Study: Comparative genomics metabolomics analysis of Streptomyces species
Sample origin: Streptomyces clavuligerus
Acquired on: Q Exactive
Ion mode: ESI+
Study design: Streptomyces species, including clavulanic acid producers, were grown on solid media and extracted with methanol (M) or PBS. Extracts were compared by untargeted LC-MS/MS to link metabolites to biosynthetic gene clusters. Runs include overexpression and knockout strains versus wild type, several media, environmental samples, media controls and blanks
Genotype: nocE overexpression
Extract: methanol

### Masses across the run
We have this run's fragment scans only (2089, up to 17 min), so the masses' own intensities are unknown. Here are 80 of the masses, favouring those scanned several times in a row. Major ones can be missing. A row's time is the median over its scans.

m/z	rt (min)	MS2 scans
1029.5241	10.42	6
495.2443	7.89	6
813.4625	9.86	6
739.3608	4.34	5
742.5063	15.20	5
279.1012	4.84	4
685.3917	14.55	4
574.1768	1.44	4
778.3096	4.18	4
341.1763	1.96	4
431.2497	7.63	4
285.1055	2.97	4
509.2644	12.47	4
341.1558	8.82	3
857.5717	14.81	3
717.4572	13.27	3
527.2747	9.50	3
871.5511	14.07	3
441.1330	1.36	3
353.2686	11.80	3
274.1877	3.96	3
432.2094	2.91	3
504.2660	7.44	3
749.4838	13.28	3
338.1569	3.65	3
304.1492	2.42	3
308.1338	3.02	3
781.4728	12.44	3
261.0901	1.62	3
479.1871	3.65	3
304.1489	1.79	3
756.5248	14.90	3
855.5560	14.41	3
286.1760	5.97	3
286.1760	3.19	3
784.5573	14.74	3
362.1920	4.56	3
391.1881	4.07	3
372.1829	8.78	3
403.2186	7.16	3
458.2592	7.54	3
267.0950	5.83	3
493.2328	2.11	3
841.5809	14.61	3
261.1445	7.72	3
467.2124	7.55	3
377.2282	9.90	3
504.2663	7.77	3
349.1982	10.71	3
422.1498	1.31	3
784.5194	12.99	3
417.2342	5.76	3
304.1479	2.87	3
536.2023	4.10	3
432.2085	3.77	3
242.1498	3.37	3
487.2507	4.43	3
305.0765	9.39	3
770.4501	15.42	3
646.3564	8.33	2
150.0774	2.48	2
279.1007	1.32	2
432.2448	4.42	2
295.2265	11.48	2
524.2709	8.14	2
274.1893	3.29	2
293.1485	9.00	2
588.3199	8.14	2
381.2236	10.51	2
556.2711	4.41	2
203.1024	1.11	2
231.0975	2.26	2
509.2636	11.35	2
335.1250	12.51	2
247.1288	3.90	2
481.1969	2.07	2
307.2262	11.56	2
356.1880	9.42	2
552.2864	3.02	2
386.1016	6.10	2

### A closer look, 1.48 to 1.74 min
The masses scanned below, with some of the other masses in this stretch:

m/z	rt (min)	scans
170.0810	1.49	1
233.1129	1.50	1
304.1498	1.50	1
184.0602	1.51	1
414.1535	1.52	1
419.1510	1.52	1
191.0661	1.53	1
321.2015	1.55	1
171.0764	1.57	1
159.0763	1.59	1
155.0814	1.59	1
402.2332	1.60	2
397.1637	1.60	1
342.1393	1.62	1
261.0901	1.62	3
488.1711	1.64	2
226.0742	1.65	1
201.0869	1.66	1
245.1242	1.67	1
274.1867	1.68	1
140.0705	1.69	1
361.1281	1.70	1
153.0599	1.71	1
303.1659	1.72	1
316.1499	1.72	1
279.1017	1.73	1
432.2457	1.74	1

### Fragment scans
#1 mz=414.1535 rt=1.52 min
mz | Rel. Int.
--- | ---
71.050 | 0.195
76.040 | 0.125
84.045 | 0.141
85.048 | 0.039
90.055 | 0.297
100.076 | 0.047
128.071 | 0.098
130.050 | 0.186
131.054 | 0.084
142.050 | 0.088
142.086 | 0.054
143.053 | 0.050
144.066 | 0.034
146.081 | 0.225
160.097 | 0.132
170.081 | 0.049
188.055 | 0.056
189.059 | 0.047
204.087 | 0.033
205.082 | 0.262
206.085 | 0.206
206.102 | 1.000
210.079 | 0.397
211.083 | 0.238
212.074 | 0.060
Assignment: Fragments with one fitting formula: 160.097 C7H14NO3+, 146.081 C6H12NO3+, 142.086 C7H12NO2+, 142.050 C6H8NO3+, 130.050 C5H8NO3+, 128.071 C6H10NO2+, 90.055 C3H8NO2+, 84.045 C4H6NO+, 76.040 C2H6NO2+, 71.050 C4H7O+. No confident formula. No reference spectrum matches.

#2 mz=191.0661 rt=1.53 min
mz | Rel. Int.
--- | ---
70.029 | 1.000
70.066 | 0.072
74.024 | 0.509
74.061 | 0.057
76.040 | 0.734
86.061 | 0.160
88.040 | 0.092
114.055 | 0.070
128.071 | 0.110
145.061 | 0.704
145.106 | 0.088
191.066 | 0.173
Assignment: [M+H]+ of C6H10N2O5; best candidate, uncertain: H-ASP(GLY-OH)-OH, NC(CC(=O)NCC(=O)O)C(=O)O. Estimated probability 0.54.
Candidates for C6H10N2O5 [M+H]+, with the chance of each: H-ASP(GLY-OH)-OH, NC(CC(=O)NCC(=O)O)C(=O)O: 54%; NC(CC(=O)O)C(=O)NCC(=O)O: 8%; not listed: 38%
Peak assignments: 191.066 precursor; 145.061 C5H9N2O3+; 114.055 C5H8NO2+; 88.040 C3H6NO2+; 86.061 C4H8NO+; 76.040 C2H6NO2+; 74.061 C3H8NO+; 74.024 C2H4NO2+; 70.066 C4H8N+; 70.029 C3H4NO+

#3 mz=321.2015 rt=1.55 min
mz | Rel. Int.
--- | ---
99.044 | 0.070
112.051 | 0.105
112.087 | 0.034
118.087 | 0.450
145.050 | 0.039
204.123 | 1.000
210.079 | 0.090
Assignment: Fragments with one fitting formula: 118.087 C5H12NO2+, 112.051 C4H6N3O+, 99.044 C5H7O2+. Formula candidates: C14H29N2O6+, score 0.21. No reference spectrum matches.

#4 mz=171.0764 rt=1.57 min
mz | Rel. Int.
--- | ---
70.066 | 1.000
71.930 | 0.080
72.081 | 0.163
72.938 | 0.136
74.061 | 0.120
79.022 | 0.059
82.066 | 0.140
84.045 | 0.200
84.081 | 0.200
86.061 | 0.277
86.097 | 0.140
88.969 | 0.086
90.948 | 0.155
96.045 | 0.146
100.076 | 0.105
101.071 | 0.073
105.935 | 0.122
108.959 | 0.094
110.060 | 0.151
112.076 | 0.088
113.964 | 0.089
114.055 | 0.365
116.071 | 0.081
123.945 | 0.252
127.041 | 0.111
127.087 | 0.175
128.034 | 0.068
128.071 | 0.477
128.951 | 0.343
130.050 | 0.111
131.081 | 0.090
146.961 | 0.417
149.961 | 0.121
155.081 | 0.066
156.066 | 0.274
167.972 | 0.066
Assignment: The ion is C7H11N2O3+. Estimated probability 0.99.
Peak assignments: 130.050 C5H8NO3+; 128.071 C6H10NO2+; 128.034 C5H6NO3+; 127.087 C6H11N2O+; 116.071 C5H10NO2+; 114.055 C5H8NO2+; 112.076 C6H10NO+; 110.060 C6H8NO+; 101.071 C4H9N2O+; 100.076 C5H10NO+; 96.045 C5H6NO+; 86.061 C4H8NO+; 84.081 C5H10N+; 84.045 C4H6NO+; 82.066 C5H8N+; 74.061 C3H8NO+; 72.081 C4H10N+; 70.066 C4H8N+

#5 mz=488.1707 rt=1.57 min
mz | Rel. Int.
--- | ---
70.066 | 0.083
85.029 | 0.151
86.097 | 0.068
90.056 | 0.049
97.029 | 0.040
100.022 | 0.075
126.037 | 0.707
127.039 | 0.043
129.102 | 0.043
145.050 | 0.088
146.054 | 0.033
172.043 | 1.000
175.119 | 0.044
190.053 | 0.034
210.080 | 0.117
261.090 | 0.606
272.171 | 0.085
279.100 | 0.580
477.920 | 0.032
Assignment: Fragments with one fitting formula: 145.050 C6H9O4+, 86.097 C5H12N+, 85.029 C4H5O2+, 70.066 C4H8N+. No confident formula. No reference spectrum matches.

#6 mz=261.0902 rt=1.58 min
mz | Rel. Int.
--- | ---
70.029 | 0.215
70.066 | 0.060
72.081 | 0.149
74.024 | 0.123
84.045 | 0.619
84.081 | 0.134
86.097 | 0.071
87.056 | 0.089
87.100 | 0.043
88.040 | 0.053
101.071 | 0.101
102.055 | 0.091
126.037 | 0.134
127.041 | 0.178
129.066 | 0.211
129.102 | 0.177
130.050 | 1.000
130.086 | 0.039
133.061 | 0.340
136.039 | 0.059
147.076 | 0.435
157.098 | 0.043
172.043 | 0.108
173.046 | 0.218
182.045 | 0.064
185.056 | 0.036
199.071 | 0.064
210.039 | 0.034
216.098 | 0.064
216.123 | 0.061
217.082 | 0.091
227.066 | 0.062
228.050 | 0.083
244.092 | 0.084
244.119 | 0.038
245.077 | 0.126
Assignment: Tentative composition C10H17N2O4S+. This scan alone may not settle the call. Estimated probability 0.64.
Peak assignments: 199.071 C8H11N2O4+; 182.045 C8H8NO4+; 172.043 C7H10NO2S+; 157.098 C7H13N2O2+; 147.076 C5H11N2O3+; 136.039 C7H6NO2+; 133.061 C4H9N2O3+; 130.050 C5H8NO3+; 129.102 C6H13N2O+; 129.066 C5H9N2O2+; 127.041 C9H5N+•; 126.037 C6H8NS+; 102.055 C4H8NO2+; 101.071 C4H9N2O+; 88.040 C3H6NO2+; 87.056 C3H7N2O+; 86.097 C5H12N+; 84.081 C5H10N+; 84.045 C4H6NO+; 74.024 C2H4NO2+; 72.081 C4H10N+; 70.066 C4H8N+; 70.029 C3H4NO+

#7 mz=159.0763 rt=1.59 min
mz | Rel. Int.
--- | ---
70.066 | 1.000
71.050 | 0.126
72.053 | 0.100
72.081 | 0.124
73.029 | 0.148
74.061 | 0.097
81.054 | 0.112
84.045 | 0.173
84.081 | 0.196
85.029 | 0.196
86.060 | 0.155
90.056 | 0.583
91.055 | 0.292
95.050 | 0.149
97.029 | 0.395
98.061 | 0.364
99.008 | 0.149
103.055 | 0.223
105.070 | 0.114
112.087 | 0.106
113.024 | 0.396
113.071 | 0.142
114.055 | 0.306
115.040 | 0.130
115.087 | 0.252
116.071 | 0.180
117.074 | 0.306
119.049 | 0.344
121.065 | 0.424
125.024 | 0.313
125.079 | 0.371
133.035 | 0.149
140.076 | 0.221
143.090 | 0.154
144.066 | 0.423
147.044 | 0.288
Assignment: The ion is C6H11N2O3+. Estimated probability 0.99.
Peak assignments: 116.071 C5H10NO2+; 115.087 C5H11N2O+; 115.040 C5H7O3+; 114.055 C5H8NO2+; 113.071 C5H9N2O+; 113.024 C5H5O3+; 99.008 C4H3O3+; 98.061 C5H8NO+; 97.029 C5H5O2+; 90.056 C3H8NO2+; 86.060 C4H8NO+; 85.029 C4H5O2+; 84.081 C5H10N+; 84.045 C4H6NO+; 74.061 C3H8NO+; 73.029 C3H5O2+; 72.081 C4H10N+; 71.050 C4H7O+; 70.066 C4H8N+

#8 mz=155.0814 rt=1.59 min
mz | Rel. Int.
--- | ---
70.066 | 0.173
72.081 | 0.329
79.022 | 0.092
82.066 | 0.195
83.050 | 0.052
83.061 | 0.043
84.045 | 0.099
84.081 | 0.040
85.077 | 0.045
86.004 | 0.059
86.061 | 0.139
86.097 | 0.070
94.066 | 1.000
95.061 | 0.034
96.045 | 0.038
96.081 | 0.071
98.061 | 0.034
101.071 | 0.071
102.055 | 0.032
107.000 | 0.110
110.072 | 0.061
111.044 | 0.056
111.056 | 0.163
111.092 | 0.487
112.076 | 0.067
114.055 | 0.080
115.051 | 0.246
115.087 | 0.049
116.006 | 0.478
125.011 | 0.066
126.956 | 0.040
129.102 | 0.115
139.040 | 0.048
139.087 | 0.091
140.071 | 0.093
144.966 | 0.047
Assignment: C7H11N2O2+; most likely C7H10N2O2 as [M+H]+. No structure assigned. Estimated probability 0.85.
Candidates for C7H7NO2 [M+NH4]+, with the chance of each: 4-aminobenzoic acid, Nc1ccc(C(=O)O)cc1: 17%; not listed: 83%
Peak assignments: 115.051 C4H7N2O2+; 114.055 C5H8NO2+; 112.076 C6H10NO+; 111.092 C6H11N2+; 111.056 C5H7N2O+; 111.044 C6H7O2+; 101.071 C4H9N2O+; 96.081 C6H10N+; 94.066 C6H8N+; 86.061 C4H8NO+; 85.077 C4H9N2+; 84.081 C5H10N+; 84.045 C4H6NO+; 83.061 C4H7N2+; 83.050 C5H7O+; 82.066 C5H8N+; 72.081 C4H10N+; 70.066 C4H8N+

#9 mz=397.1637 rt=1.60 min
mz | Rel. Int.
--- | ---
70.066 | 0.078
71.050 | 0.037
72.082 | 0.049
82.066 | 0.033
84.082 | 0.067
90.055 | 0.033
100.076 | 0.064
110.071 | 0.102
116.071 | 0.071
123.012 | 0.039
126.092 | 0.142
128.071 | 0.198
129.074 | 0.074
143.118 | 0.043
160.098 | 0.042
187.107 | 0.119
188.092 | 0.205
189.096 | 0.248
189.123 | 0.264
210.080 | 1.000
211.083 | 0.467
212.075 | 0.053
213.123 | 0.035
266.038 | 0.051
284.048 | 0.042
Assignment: Fragments with one fitting formula: 128.071 C6H10NO2+, 126.092 C7H12NO+, 116.071 C5H10NO2+, 110.071 C5H8N3+, 100.076 C5H10NO+. No confident formula. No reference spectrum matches.

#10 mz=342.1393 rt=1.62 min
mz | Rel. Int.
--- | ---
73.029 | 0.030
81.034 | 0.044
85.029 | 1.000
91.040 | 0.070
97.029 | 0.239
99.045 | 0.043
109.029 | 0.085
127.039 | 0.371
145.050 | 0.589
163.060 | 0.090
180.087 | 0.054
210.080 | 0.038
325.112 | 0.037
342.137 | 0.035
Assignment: C12H24NO10+; most likely C12H20O10 as [M+NH4]+. No structure assigned. Estimated probability 0.98.
Candidates for C12H20O10 [M+NH4]+, with the chance of each: bis-fructose 2',1:2,1'-dianhydride, OCC1OC2(COC3(CO2)OC(CO)C(O)C3O)C(O)C1O: 11%; OCC1OC(O)C(O)C(O)C1OC1OC2COC(C2O)C1O: 10%; OCC1OC2OCC3(OCC(O)C(O)C3O)OC2C(O)C1O: 10%; OCC1OC2OC3C(OC(CO)C(O)C3O)OC2C(O)C1O: 10%; OCC1OC2OCC3(OC(CO)C(O)C3O)OC2C(O)C1O: 9%; not listed: 50%
Peak assignments: 342.137 precursor; 180.087 C6H14NO5+; 163.060 C6H11O5+; 145.050 C6H9O4+; 127.039 C6H7O3+; 109.029 C6H5O2+; 99.045 C5H7O2+; 97.029 C5H5O2+; 91.040 C3H7O3+; 85.029 C4H5O2+; 81.034 C5H5O+

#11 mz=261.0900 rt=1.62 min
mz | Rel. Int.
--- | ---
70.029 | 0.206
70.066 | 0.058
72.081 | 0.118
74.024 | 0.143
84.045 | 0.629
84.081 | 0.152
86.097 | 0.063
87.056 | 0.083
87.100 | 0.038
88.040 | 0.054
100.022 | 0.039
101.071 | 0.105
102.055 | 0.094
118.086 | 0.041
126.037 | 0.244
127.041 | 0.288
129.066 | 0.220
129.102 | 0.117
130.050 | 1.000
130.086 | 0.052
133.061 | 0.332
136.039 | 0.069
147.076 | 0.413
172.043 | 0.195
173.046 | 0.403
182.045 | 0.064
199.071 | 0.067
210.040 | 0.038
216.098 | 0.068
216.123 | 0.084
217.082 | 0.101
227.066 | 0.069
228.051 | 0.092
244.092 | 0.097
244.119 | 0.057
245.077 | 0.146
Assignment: Tentative composition C10H17N2O4S+. This scan alone may not settle the call. Estimated probability 0.62.
Peak assignments: 199.071 C8H11N2O4+; 182.045 C8H8NO4+; 172.043 C7H10NO2S+; 147.076 C5H11N2O3+; 136.039 C7H6NO2+; 133.061 C4H9N2O3+; 130.086 C6H12NO2+; 130.050 C5H8NO3+; 129.102 C6H13N2O+; 129.066 C5H9N2O2+; 127.041 C9H5N+•; 126.037 C6H8NS+; 118.086 C5H12NO2+; 102.055 C4H8NO2+; 101.071 C4H9N2O+; 88.040 C3H6NO2+; 87.056 C3H7N2O+; 86.097 C5H12N+; 84.081 C5H10N+; 84.045 C4H6NO+; 74.024 C2H4NO2+; 72.081 C4H10N+; 70.066 C4H8N+; 70.029 C3H4NO+

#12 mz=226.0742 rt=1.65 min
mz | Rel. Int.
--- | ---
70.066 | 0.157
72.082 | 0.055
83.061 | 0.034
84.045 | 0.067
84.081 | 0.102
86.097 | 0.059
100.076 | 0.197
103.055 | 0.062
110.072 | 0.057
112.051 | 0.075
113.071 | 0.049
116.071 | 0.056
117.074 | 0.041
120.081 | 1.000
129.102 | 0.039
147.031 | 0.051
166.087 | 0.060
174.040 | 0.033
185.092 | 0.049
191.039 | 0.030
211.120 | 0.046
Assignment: The ion is C7H16NO5S+. This scan alone may not settle the call. Some main peaks are unassigned, so the spectrum may be mixed.

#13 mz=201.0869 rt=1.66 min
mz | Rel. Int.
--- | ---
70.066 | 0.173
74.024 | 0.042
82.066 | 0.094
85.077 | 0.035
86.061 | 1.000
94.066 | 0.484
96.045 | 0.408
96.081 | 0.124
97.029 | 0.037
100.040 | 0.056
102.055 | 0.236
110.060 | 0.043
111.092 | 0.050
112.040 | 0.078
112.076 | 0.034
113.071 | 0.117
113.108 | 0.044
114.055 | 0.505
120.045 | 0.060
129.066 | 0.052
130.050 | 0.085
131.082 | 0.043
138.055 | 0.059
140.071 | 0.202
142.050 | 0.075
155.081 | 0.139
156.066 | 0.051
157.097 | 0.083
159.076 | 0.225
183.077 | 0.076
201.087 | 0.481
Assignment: The ion is C8H13N2O4+. Estimated probability 0.99.
Candidates for C8H12N2O4 [M+H]+, with the chance of each: NC(CC1CN2C(=O)CC2O1)C(=O)O: 16%; not listed: 84%
Peak assignments: 201.087 precursor; 183.077 C8H11N2O3+; 159.076 C6H11N2O3+; 157.097 C7H13N2O2+; 156.066 C7H10NO3+; 155.081 C7H11N2O2+; 142.050 C6H8NO3+; 140.071 C7H10NO2+; 138.055 C7H8NO2+; 131.082 C5H11N2O2+; 130.050 C5H8NO3+; 129.066 C5H9N2O2+; 120.045 C7H6NO+; 114.055 C5H8NO2+; 113.108 C6H13N2+; 113.071 C5H9N2O+; 112.040 C5H6NO2+; 111.092 C6H11N2+; 110.060 C6H8NO+; 102.055 C4H8NO2+; 100.040 C4H6NO2+; 96.081 C6H10N+; 96.045 C5H6NO+; 94.066 C6H8N+; 86.061 C4H8NO+; 82.066 C5H8N+; 74.024 C2H4NO2+; 70.066 C4H8N+

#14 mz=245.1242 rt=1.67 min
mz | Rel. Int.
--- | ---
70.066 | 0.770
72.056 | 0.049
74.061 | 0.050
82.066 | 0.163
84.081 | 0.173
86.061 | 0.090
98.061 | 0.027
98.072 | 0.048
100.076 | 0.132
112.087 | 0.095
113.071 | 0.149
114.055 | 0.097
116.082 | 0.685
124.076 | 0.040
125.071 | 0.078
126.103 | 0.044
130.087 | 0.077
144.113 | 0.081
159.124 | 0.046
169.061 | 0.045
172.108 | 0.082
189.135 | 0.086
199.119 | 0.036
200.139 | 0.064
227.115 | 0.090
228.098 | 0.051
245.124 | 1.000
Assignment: The ion is C9H17N4O4+. Estimated probability 0.99.
Candidates for C9H16N4O4 [M+H]+, with the chance of each: N=C(N)NCCC(O)C(C(=O)O)N1CCC1=O: 11%; not listed: 89%
Peak assignments: 245.124 precursor; 228.098 C9H14N3O4+; 227.115 C9H15N4O3+; 199.119 C8H15N4O2+; 189.135 C7H17N4O2+; 172.108 C7H14N3O2+; 169.061 C7H9N2O3+; 159.124 C6H15N4O+; 144.113 C6H14N3O+; 130.087 C6H12NO2+; 126.103 C6H12N3+; 125.071 C6H9N2O+; 124.076 C7H10NO+; 116.082 C4H10N3O+; 114.055 C5H8NO2+; 113.071 C5H9N2O+; 112.087 C5H10N3+; 100.076 C5H10NO+; 98.072 C4H8N3+; 86.061 C4H8NO+; 84.081 C5H10N+; 82.066 C5H8N+; 74.061 C3H8NO+; 70.066 C4H8N+

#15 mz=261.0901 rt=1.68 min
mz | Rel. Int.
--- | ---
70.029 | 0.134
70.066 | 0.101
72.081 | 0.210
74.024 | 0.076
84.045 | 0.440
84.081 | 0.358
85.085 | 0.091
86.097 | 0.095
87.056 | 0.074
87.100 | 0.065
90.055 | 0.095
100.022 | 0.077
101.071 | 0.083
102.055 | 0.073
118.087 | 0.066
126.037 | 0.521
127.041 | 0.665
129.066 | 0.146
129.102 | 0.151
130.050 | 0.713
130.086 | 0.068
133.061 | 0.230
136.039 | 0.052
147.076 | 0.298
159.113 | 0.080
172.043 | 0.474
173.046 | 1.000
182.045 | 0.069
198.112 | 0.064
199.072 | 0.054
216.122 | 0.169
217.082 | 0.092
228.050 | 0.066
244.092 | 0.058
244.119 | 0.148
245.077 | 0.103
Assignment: Tentative composition C10H17N2O4S+. This spectrum alone may not be enough to confirm it. Estimated probability 0.55.
Candidates for C10H16N2O4S [M+H]+, with the chance of each: PyroGlu-Met, CSCCC(NC(=O)C1CCC(=O)N1)C(=O)O: 17%; not listed: 83%
Peak assignments: 199.072 C8H11N2O4+; 198.112 C10H16NO3+; 182.045 C8H8NO4+; 172.043 C7H10NO2S+; 159.113 C7H15N2O2+; 147.076 C5H11N2O3+; 136.039 C7H6NO2+; 133.061 C4H9N2O3+; 130.086 C6H12NO2+; 130.050 C5H8NO3+; 129.102 C6H13N2O+; 129.066 C5H9N2O2+; 127.041 C9H5N+•; 126.037 C6H8NS+; 118.087 C5H12NO2+; 102.055 C4H8NO2+; 101.071 C4H9N2O+; 100.022 C4H6NS+; 90.055 C3H8NO2+; 87.056 C3H7N2O+; 86.097 C5H12N+; 84.081 C5H10N+; 84.045 C4H6NO+; 74.024 C2H4NO2+; 72.081 C4H10N+; 70.066 C4H8N+; 70.029 C3H4NO+

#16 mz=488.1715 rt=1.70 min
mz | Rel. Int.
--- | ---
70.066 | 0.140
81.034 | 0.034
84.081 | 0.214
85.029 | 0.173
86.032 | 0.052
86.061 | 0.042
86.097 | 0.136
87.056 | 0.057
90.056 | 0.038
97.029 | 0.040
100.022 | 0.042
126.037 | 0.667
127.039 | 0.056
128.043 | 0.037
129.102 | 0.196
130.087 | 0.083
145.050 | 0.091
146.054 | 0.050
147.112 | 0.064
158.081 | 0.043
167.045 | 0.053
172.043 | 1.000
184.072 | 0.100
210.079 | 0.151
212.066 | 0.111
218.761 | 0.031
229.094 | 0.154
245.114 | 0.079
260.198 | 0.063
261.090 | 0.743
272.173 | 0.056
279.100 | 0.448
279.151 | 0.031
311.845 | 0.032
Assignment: Fragments with one fitting formula: 145.050 C6H9O4+, 130.087 C6H12NO2+, 129.102 C6H13N2O+, 87.056 C3H7N2O+, 86.097 C5H12N+, 85.029 C4H5O2+, 84.081 C5H10N+, 70.066 C4H8N+. No confident formula. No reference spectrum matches.

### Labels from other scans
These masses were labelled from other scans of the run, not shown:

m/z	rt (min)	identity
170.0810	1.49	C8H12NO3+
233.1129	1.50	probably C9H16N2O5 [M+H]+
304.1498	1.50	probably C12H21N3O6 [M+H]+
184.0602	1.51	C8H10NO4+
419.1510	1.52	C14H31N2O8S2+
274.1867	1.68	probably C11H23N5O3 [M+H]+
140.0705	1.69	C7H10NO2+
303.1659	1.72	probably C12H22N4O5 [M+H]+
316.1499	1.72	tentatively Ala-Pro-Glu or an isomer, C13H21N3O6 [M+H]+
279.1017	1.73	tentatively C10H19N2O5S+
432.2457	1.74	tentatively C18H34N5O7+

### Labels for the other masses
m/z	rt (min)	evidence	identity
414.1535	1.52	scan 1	unknown
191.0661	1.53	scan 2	tentatively H-ASP(GLY-OH)-OH, C6H10N2O5 [M+H]+
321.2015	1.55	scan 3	unknown
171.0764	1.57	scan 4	C7H11N2O3+
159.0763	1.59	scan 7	C6H11N2O3+
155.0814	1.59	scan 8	probably C7H10N2O2 [M+H]+
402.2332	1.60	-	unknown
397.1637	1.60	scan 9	unknown
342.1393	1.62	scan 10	probably C12H20O10 [M+NH4]+
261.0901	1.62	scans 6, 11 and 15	tentatively C10H17N2O4S+
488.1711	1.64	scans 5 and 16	unknown
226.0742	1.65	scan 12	probably C7H16NO5S+ (the spectrum may be mixed)
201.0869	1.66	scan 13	C8H13N2O4+
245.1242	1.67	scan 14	C9H17N4O4+
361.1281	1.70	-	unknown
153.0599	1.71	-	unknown